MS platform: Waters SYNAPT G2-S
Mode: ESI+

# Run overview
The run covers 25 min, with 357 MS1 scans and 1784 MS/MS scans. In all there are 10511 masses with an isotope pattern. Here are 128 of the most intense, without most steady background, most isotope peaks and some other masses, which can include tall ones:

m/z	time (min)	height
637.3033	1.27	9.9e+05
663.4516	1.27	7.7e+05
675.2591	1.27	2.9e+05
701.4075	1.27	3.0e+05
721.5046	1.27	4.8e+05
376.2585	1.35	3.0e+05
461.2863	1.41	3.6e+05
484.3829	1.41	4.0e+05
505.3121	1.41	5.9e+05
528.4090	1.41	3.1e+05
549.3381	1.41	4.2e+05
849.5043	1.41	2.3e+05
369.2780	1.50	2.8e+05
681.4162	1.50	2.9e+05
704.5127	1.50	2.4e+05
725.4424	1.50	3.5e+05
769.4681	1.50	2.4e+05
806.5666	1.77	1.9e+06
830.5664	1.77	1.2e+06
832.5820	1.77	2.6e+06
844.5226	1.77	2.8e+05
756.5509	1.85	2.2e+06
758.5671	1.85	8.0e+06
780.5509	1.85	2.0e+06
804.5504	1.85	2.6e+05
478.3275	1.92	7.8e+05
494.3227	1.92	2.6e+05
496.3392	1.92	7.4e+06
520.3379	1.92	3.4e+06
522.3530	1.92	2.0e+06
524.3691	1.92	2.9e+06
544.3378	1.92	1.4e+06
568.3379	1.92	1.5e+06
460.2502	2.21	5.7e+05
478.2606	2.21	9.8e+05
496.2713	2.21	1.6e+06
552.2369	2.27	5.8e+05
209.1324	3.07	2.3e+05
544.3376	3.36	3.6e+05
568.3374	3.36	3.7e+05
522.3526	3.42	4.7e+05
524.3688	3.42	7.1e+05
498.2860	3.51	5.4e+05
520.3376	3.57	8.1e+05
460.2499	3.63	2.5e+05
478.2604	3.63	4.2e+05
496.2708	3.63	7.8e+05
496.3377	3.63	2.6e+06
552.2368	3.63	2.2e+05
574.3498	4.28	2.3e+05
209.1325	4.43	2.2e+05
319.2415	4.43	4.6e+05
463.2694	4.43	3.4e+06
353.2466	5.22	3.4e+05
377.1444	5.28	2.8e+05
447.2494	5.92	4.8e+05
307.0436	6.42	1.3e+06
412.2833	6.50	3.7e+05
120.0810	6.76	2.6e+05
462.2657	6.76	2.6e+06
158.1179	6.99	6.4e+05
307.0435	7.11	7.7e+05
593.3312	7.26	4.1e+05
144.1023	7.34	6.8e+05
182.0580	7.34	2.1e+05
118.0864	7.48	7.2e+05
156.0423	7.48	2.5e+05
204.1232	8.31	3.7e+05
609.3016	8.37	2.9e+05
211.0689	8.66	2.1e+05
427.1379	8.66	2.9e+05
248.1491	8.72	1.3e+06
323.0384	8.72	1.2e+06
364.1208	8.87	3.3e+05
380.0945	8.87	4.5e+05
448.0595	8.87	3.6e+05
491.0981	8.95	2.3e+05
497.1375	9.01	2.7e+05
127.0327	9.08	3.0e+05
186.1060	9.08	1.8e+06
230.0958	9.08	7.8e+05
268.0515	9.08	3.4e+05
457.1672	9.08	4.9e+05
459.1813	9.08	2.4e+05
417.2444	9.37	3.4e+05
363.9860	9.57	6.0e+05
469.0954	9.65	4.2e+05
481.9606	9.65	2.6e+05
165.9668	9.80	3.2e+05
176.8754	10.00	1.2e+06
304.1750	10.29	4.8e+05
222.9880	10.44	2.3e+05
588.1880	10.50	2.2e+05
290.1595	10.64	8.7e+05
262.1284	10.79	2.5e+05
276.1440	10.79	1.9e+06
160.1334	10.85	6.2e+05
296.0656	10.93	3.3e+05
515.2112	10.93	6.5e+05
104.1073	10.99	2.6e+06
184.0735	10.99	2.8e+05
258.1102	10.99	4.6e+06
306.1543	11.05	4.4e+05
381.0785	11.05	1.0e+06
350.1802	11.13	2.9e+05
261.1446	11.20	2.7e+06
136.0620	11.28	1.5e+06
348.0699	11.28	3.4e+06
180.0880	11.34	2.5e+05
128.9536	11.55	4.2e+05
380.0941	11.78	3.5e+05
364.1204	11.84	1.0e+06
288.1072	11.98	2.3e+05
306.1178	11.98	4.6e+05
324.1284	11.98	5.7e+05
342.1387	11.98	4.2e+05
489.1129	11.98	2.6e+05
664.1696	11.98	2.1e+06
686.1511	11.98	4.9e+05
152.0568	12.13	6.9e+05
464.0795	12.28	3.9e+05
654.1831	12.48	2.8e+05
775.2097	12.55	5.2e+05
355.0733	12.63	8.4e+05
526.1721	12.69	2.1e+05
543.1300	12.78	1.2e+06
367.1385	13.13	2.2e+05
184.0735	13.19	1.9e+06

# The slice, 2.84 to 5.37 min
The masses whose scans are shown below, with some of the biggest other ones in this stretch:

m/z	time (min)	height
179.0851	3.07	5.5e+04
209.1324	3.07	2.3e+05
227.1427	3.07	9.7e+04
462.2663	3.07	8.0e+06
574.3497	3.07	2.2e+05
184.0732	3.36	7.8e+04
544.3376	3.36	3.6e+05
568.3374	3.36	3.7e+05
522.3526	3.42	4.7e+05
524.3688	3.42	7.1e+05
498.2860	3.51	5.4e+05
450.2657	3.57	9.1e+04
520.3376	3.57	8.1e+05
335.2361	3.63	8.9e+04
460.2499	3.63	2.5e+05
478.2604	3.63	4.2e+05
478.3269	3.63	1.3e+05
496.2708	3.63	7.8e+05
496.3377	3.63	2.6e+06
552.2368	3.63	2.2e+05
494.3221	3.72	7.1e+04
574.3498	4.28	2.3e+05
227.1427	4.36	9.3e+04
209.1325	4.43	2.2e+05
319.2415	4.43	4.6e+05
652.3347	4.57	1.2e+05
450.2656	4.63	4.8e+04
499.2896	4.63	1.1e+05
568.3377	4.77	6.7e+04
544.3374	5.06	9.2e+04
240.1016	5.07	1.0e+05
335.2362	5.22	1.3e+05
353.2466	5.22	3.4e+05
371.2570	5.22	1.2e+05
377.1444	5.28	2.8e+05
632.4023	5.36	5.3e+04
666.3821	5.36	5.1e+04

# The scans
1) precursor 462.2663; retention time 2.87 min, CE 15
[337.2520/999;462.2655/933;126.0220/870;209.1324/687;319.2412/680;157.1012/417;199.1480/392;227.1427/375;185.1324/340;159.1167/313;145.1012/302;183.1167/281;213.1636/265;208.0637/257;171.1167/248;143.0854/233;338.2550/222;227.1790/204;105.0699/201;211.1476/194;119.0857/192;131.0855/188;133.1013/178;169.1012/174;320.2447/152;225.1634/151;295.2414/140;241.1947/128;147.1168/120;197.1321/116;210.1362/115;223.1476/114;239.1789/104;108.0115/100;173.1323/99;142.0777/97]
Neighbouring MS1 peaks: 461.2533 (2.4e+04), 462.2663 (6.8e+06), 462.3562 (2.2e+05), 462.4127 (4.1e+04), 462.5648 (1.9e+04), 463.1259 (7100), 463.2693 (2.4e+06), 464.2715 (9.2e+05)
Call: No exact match. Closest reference: Taurodeoxycholic acid, CC(CCC(=O)NCCS(=O)(=O)O)C1CCC2C3CCC4CC(O)CCC4(C)C3CC(O)C12C ([M+H-2H2O]+ 464.2829), shifted by -2.0157 (-H2). Ion formula C26H40NO4S+. The scaffold is a hypothesis.
Peaks: 105.0699: C8H9+ | 119.0857: C9H11+ | 126.0220: C2H8NO3S+ | 131.0855: C10H11+ | 133.1013: C10H13+ | 143.0854: C11H11+ | 145.1012: C11H13+ | 147.1168: C11H15+ | 157.1012: C12H13+ | 159.1167: C12H15+ | 171.1167: C13H15+ | 173.1323: C13H17+ | 183.1167: C14H15+ | 185.1324: C14H17+ | 197.1321: C15H17+ | 199.1480: C15H19+ | 208.0637: C7H14NO4S+ | 209.1324: C16H17+ | 211.1476: C16H19+ | 213.1636: C16H21+ | 223.1476: C17H19+ | 225.1634: C17H21+ | 227.1427: C16H19O+ | 227.1790: C17H23+ | 239.1789: C18H23+ | 241.1947: C18H25+ | 319.2412: C24H31+ | 337.2520: C24H33O+ | 462.2655: C26H40NO4S+ (precursor)

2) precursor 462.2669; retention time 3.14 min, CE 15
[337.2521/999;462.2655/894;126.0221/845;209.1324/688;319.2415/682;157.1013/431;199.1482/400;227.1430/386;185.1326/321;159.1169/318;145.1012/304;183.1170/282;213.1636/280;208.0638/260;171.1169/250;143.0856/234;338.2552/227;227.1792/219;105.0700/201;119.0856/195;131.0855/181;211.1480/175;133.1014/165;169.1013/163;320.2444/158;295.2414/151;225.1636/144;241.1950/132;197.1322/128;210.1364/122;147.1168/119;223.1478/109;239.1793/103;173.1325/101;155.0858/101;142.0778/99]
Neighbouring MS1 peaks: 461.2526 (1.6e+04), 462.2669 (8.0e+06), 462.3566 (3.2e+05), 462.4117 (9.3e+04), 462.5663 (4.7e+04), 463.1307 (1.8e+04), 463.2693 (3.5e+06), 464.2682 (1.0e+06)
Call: Level 3: related to the [M+H-2H2O]+ ion of Taurodeoxycholic acid, CC(CCC(=O)NCCS(=O)(=O)O)C1CCC2C3CCC4CC(O)CCC4(C)C3CC(O)C12C, with -H2 (-2.0157 Da). Ion formula C26H40NO4S+. The formula is firmer than the structure.
Peaks: 105.0700: C8H9+ | 119.0856: C9H11+ | 126.0221: C2H8NO3S+ | 131.0855: C10H11+ | 133.1014: C10H13+ | 143.0856: C11H11+ | 145.1012: C11H13+ | 147.1168: C11H15+ | 157.1013: C12H13+ | 159.1169: C12H15+ | 171.1169: C13H15+ | 173.1325: C13H17+ | 183.1170: C14H15+ | 185.1326: C14H17+ | 197.1322: C15H17+ | 199.1482: C15H19+ | 208.0638: C7H14NO4S+ | 209.1324: C16H17+ | 211.1480: C16H19+ | 213.1636: C16H21+ | 223.1478: C17H19+ | 225.1636: C17H21+ | 227.1430: C16H19O+ | 227.1792: C17H23+ | 239.1793: C18H23+ | 241.1950: C18H25+ | 319.2415: C24H31+ | 337.2521: C24H33O+ | 462.2655: C26H40NO4S+ (precursor)

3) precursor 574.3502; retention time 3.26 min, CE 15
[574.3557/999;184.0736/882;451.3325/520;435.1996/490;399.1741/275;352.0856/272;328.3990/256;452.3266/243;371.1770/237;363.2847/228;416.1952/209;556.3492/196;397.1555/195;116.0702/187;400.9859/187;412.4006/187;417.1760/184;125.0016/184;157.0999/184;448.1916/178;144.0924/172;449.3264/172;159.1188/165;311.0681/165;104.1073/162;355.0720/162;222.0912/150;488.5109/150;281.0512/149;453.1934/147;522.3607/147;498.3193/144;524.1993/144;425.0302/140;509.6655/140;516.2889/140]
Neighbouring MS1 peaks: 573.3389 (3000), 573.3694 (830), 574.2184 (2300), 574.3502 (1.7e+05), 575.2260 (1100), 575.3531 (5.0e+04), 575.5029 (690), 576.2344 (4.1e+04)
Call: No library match. Formula: undetermined. Small ions: 116.0702 C5H10NO2+, 104.1073 C5H14NO+. Possible markers: 104.1073 (choline).

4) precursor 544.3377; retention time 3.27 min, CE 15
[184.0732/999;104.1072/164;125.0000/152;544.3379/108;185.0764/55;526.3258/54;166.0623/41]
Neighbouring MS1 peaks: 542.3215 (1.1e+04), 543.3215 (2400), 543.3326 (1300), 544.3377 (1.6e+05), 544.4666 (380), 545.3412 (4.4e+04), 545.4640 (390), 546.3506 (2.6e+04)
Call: Fragments are those of a lysophosphatidylcholine. Mass fits LPC 20:4, C28H50NO7P, as [M+H]+. The chain is known only by its carbons and double bonds.
Peaks: 104.1072: C5H14NO+ | 125.0000: C2H6O4P+ | 166.0623: C5H13NO3P+ | 184.0732: C5H15NO4P+ | 544.3379: C28H51NO7P+ (precursor)

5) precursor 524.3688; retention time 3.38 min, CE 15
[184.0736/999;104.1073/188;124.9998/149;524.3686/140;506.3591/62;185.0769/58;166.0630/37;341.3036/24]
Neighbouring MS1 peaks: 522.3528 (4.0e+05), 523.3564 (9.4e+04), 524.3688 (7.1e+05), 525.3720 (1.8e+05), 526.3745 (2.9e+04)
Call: Level 3: LPC 18:0 | C26H54NO7P | [M+H]+.
Peaks: 104.1073: C5H14NO+ | 124.9998: C2H6O4P+ | 184.0736: C5H15NO4P+ | 506.3591: C26H53NO6P+ loss of H2O | 524.3686: C26H55NO7P+ (precursor)

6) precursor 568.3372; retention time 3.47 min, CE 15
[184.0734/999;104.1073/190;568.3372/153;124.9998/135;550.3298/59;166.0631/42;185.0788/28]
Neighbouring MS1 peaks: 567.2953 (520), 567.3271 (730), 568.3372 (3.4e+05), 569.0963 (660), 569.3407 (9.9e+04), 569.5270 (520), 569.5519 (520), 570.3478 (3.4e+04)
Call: Lipid: LPC 22:6 (C30H50NO7P, [M+H]+).
Peaks: 104.1073: C5H14NO+ | 124.9998: C2H6O4P+ | 166.0631: C5H13NO3P+ | 184.0734: C5H15NO4P+ | 550.3298: C30H49NO6P+ loss of H2O | 568.3372: C30H51NO7P+ (precursor)

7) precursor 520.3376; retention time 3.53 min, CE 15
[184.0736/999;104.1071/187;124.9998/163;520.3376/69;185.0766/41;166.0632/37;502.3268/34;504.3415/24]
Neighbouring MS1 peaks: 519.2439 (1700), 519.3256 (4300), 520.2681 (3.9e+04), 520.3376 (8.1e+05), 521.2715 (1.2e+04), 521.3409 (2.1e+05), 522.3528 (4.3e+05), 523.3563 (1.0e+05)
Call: Level 3: LPC 18:2 | C26H50NO7P | [M+H]+.
Peaks: 104.1071: C5H14NO+ | 124.9998: C2H6O4P+ | 184.0736: C5H15NO4P+ | 520.3376: C26H51NO7P+ (precursor)

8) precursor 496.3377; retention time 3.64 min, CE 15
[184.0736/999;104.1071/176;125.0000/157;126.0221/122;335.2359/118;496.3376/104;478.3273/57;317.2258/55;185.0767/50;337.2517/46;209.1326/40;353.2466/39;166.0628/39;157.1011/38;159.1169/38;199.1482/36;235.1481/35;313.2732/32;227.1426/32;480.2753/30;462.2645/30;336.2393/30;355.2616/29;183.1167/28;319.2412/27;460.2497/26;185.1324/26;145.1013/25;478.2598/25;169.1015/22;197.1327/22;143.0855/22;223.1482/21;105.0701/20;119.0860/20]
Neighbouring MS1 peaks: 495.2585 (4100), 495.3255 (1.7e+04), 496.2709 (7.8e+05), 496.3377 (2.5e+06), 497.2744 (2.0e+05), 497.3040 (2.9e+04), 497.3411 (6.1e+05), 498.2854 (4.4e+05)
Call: lysophosphatidylcholine; LPC 16:0; C24H50NO7P; [M+H]+.
Peaks: 104.1071: C5H14NO+ | 125.0000: C2H6O4P+ | 184.0736: C5H15NO4P+ | 209.1326: C16H17+ | 317.2258: C17H34O3P+ | 335.2359: C17H36O4P+ | 337.2517: C17H38O4P+ | 478.3273: C24H49NO6P+ loss of H2O | 496.3376: C24H51NO7P+ (precursor)

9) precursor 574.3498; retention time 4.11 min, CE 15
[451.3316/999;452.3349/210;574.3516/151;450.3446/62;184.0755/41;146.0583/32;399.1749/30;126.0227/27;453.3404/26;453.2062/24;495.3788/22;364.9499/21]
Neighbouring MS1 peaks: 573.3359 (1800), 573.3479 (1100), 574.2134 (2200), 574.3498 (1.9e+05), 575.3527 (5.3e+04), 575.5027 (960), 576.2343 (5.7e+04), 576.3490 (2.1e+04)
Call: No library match. Formula candidates: C29H53NO8P+ 0.43.

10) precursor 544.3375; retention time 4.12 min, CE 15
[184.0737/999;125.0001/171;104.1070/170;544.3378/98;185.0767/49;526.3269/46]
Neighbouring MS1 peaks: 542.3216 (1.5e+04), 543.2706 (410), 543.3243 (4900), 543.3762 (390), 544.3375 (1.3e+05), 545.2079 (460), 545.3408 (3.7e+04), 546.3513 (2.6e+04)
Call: Lipid LPC 20:4 (C28H50NO7P, [M+H]+); chains and positions are not fixed.
Peaks: 104.1070: C5H14NO+ | 125.0001: C2H6O4P+ | 184.0737: C5H15NO4P+ | 526.3269: C28H49NO6P+ loss of H2O | 544.3378: C28H51NO7P+ (precursor)

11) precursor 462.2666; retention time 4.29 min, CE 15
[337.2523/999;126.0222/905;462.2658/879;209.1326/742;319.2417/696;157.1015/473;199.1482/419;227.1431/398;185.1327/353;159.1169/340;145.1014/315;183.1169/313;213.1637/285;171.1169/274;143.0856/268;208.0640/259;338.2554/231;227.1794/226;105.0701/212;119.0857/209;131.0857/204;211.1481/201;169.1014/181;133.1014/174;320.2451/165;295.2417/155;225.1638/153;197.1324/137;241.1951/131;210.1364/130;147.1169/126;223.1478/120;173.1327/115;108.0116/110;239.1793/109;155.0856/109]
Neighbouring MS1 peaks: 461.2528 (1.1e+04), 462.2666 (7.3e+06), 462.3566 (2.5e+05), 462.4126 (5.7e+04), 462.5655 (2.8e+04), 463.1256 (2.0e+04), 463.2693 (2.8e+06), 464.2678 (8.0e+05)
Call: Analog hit: Taurodeoxycholic acid | CC(CCC(=O)NCCS(=O)(=O)O)C1CCC2C3CCC4CC(O)CCC4(C)C3CC(O)C12C | [M+H-2H2O]+ | delta -2.0157 | -H2. That gives C26H40NO4S+. Treat the relationship as a lead only.
Peaks: 105.0701: C8H9+ | 119.0857: C9H11+ | 126.0222: C2H8NO3S+ | 131.0857: C10H11+ | 133.1014: C10H13+ | 143.0856: C11H11+ | 145.1014: C11H13+ | 147.1169: C11H15+ | 157.1015: C12H13+ | 159.1169: C12H15+ | 171.1169: C13H15+ | 173.1327: C13H17+ | 183.1169: C14H15+ | 185.1327: C14H17+ | 197.1324: C15H17+ | 199.1482: C15H19+ | 208.0640: C7H14NO4S+ | 209.1326: C16H17+ | 211.1481: C16H19+ | 213.1637: C16H21+ | 223.1478: C17H19+ | 225.1638: C17H21+ | 227.1431: C16H19O+ | 227.1794: C17H23+ | 239.1793: C18H23+ | 241.1951: C18H25+ | 319.2417: C24H31+ | 337.2523: C24H33O+ | 462.2658: C26H40NO4S+ (precursor)

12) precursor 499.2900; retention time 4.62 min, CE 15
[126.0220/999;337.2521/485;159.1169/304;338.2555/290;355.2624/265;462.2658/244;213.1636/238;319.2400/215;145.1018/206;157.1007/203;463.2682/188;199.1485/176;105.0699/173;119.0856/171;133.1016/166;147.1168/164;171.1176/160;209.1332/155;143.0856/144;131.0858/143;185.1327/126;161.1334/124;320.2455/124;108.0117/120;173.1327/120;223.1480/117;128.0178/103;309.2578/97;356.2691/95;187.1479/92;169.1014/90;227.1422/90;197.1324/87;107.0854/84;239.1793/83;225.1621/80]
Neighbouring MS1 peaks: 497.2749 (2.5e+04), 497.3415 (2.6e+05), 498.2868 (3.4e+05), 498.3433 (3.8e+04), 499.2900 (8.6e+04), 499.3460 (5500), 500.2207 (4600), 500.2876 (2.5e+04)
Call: C26H44NO6S+; most likely C26H45NO7S as [M+H-H2O]+. No structure assigned. What was isolated is the M+1 isotope of that ion.

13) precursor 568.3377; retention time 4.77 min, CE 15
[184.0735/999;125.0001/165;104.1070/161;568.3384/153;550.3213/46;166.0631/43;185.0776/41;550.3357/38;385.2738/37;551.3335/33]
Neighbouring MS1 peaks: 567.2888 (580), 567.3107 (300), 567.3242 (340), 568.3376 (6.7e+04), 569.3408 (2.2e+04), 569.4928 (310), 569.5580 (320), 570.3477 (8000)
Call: LPC 22:6, C30H50NO7P, [M+H]+; lysophosphatidylcholine by its class-specific fragments.
Peaks: 104.1070: C5H14NO+ | 125.0001: C2H6O4P+ | 166.0631: C5H13NO3P+ | 184.0735: C5H15NO4P+ | 568.3384: C30H51NO7P+ (precursor)

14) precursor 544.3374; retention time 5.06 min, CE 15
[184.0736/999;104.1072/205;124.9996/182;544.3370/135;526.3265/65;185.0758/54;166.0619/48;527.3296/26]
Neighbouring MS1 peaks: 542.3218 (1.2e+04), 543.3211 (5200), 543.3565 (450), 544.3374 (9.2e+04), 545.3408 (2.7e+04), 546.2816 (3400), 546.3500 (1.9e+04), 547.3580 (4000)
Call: Lipid LPC 20:4 (C28H50NO7P, [M+H]+); chains and positions are not fixed.
Peaks: 104.1072: C5H14NO+ | 124.9996: C2H6O4P+ | 184.0736: C5H15NO4P+ | 544.3370: C28H51NO7P+ (precursor)

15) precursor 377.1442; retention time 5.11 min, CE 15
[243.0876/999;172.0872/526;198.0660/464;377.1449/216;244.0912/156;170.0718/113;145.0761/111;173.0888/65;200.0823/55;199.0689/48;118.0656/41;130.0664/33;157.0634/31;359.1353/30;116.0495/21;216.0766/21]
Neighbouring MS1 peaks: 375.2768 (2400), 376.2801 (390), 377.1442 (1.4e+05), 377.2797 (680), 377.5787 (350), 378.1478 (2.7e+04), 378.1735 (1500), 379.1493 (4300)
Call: [M+H]+ of C17H20N4O6. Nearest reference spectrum Riboflavin, Cc1cc2nc3c(=O)[nH]c(=O)nc-3n(CC(O)C(O)C(O)CO)c2cc1C; the fit is partial, so an isomer is as likely.
Peaks: 172.0872: C10H10N3+ | 198.0660: C11H8N3O+ | 200.0823: C11H10N3O+ | 359.1353: C17H19N4O5+ loss of H2O | 377.1449: C17H21N4O6+ (precursor)

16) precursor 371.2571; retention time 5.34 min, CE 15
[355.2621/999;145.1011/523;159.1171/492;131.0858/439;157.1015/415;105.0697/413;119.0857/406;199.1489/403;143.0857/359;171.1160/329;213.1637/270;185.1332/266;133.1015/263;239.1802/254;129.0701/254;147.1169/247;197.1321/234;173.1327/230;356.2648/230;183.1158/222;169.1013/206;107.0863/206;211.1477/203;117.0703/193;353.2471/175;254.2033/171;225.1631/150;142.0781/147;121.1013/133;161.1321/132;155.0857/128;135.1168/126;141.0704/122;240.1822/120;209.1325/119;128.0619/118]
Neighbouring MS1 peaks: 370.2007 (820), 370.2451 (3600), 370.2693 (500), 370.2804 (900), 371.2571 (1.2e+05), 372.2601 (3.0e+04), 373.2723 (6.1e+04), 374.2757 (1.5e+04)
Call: Level 3: related to the [M+H-2H2O]+ ion of Muricholic acid, CC(CCC(=O)O)C1CCC2C3C(O)C(O)C4CC(O)CCC4(C)C3CCC12C, with -H2 (-2.0157 Da). That gives C24H35O3+. Treat the relationship as a lead only.
Peaks: 105.0697: C8H9+ | 107.0863: C8H11+ | 117.0703: C9H9+ | 119.0857: C9H11+ | 121.1013: C9H13+ | 129.0701: C10H9+ | 131.0858: C10H11+ | 133.1015: C10H13+ | 135.1168: C10H15+ | 141.0704: C11H9+ | 143.0857: C11H11+ | 145.1011: C11H13+ | 147.1169: C11H15+ | 155.0857: C12H11+ | 157.1015: C12H13+ | 159.1171: C12H15+ | 161.1321: C12H17+ | 169.1013: C13H13+ | 173.1327: C13H17+ | 185.1332: C14H17+ | 197.1321: C15H17+ | 199.1489: C15H19+ | 209.1325: C16H17+ | 211.1477: C16H19+ | 213.1637: C16H21+ | 225.1631: C17H21+ | 239.1802: C18H23+ | 254.2033: C19H26+• | 353.2471: C24H33O2+ loss of H2O

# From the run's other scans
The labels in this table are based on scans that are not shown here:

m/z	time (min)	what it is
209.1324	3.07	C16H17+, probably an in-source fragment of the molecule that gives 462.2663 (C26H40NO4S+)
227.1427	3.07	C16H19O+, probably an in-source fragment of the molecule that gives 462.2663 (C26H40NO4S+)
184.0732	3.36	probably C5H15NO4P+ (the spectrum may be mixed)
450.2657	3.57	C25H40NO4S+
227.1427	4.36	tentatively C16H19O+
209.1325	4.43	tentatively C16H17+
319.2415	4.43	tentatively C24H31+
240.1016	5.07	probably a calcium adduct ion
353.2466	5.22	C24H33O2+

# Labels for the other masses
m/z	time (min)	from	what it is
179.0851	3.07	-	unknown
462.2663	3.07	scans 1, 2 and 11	C26H40NO4S+
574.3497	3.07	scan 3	unknown
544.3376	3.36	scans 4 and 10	LPC 20:4, C28H50NO7P [M+H]+
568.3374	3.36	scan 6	LPC 22:6, C30H50NO7P [M+H]+
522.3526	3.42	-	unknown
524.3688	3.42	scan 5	LPC 18:0, C26H54NO7P [M+H]+
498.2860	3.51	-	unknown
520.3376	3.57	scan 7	LPC 18:2, C26H50NO7P [M+H]+
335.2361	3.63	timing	probably an in-source fragment of the molecule that gives 496.3377 (LPC 16:0)
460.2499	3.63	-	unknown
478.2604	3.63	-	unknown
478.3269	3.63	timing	probably [M+H-H2O]+ of the molecule that gives 496.3377 (LPC 16:0)
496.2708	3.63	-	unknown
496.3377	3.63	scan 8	LPC 16:0, C24H50NO7P [M+H]+
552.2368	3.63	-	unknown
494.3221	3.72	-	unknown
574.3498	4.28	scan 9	unknown
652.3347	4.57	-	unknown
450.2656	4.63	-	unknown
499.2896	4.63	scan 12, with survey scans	probably an isotope peak of 498.2865
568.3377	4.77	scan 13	LPC 22:6, C30H50NO7P [M+H]+
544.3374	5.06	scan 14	LPC 20:4, C28H50NO7P [M+H]+
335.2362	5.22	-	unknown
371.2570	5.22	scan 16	C24H35O3+
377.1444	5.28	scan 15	tentatively Riboflavin or an isomer, C17H20N4O6 [M+H]+
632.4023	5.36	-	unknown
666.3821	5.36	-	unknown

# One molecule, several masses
- At 3.63 min, 3 masses probably come from one molecule, LPC 16:0 (C24H50NO7P): 496.3377 [M+H]+, 478.3269 [M+H-H2O]+ and 335.2361 fragment.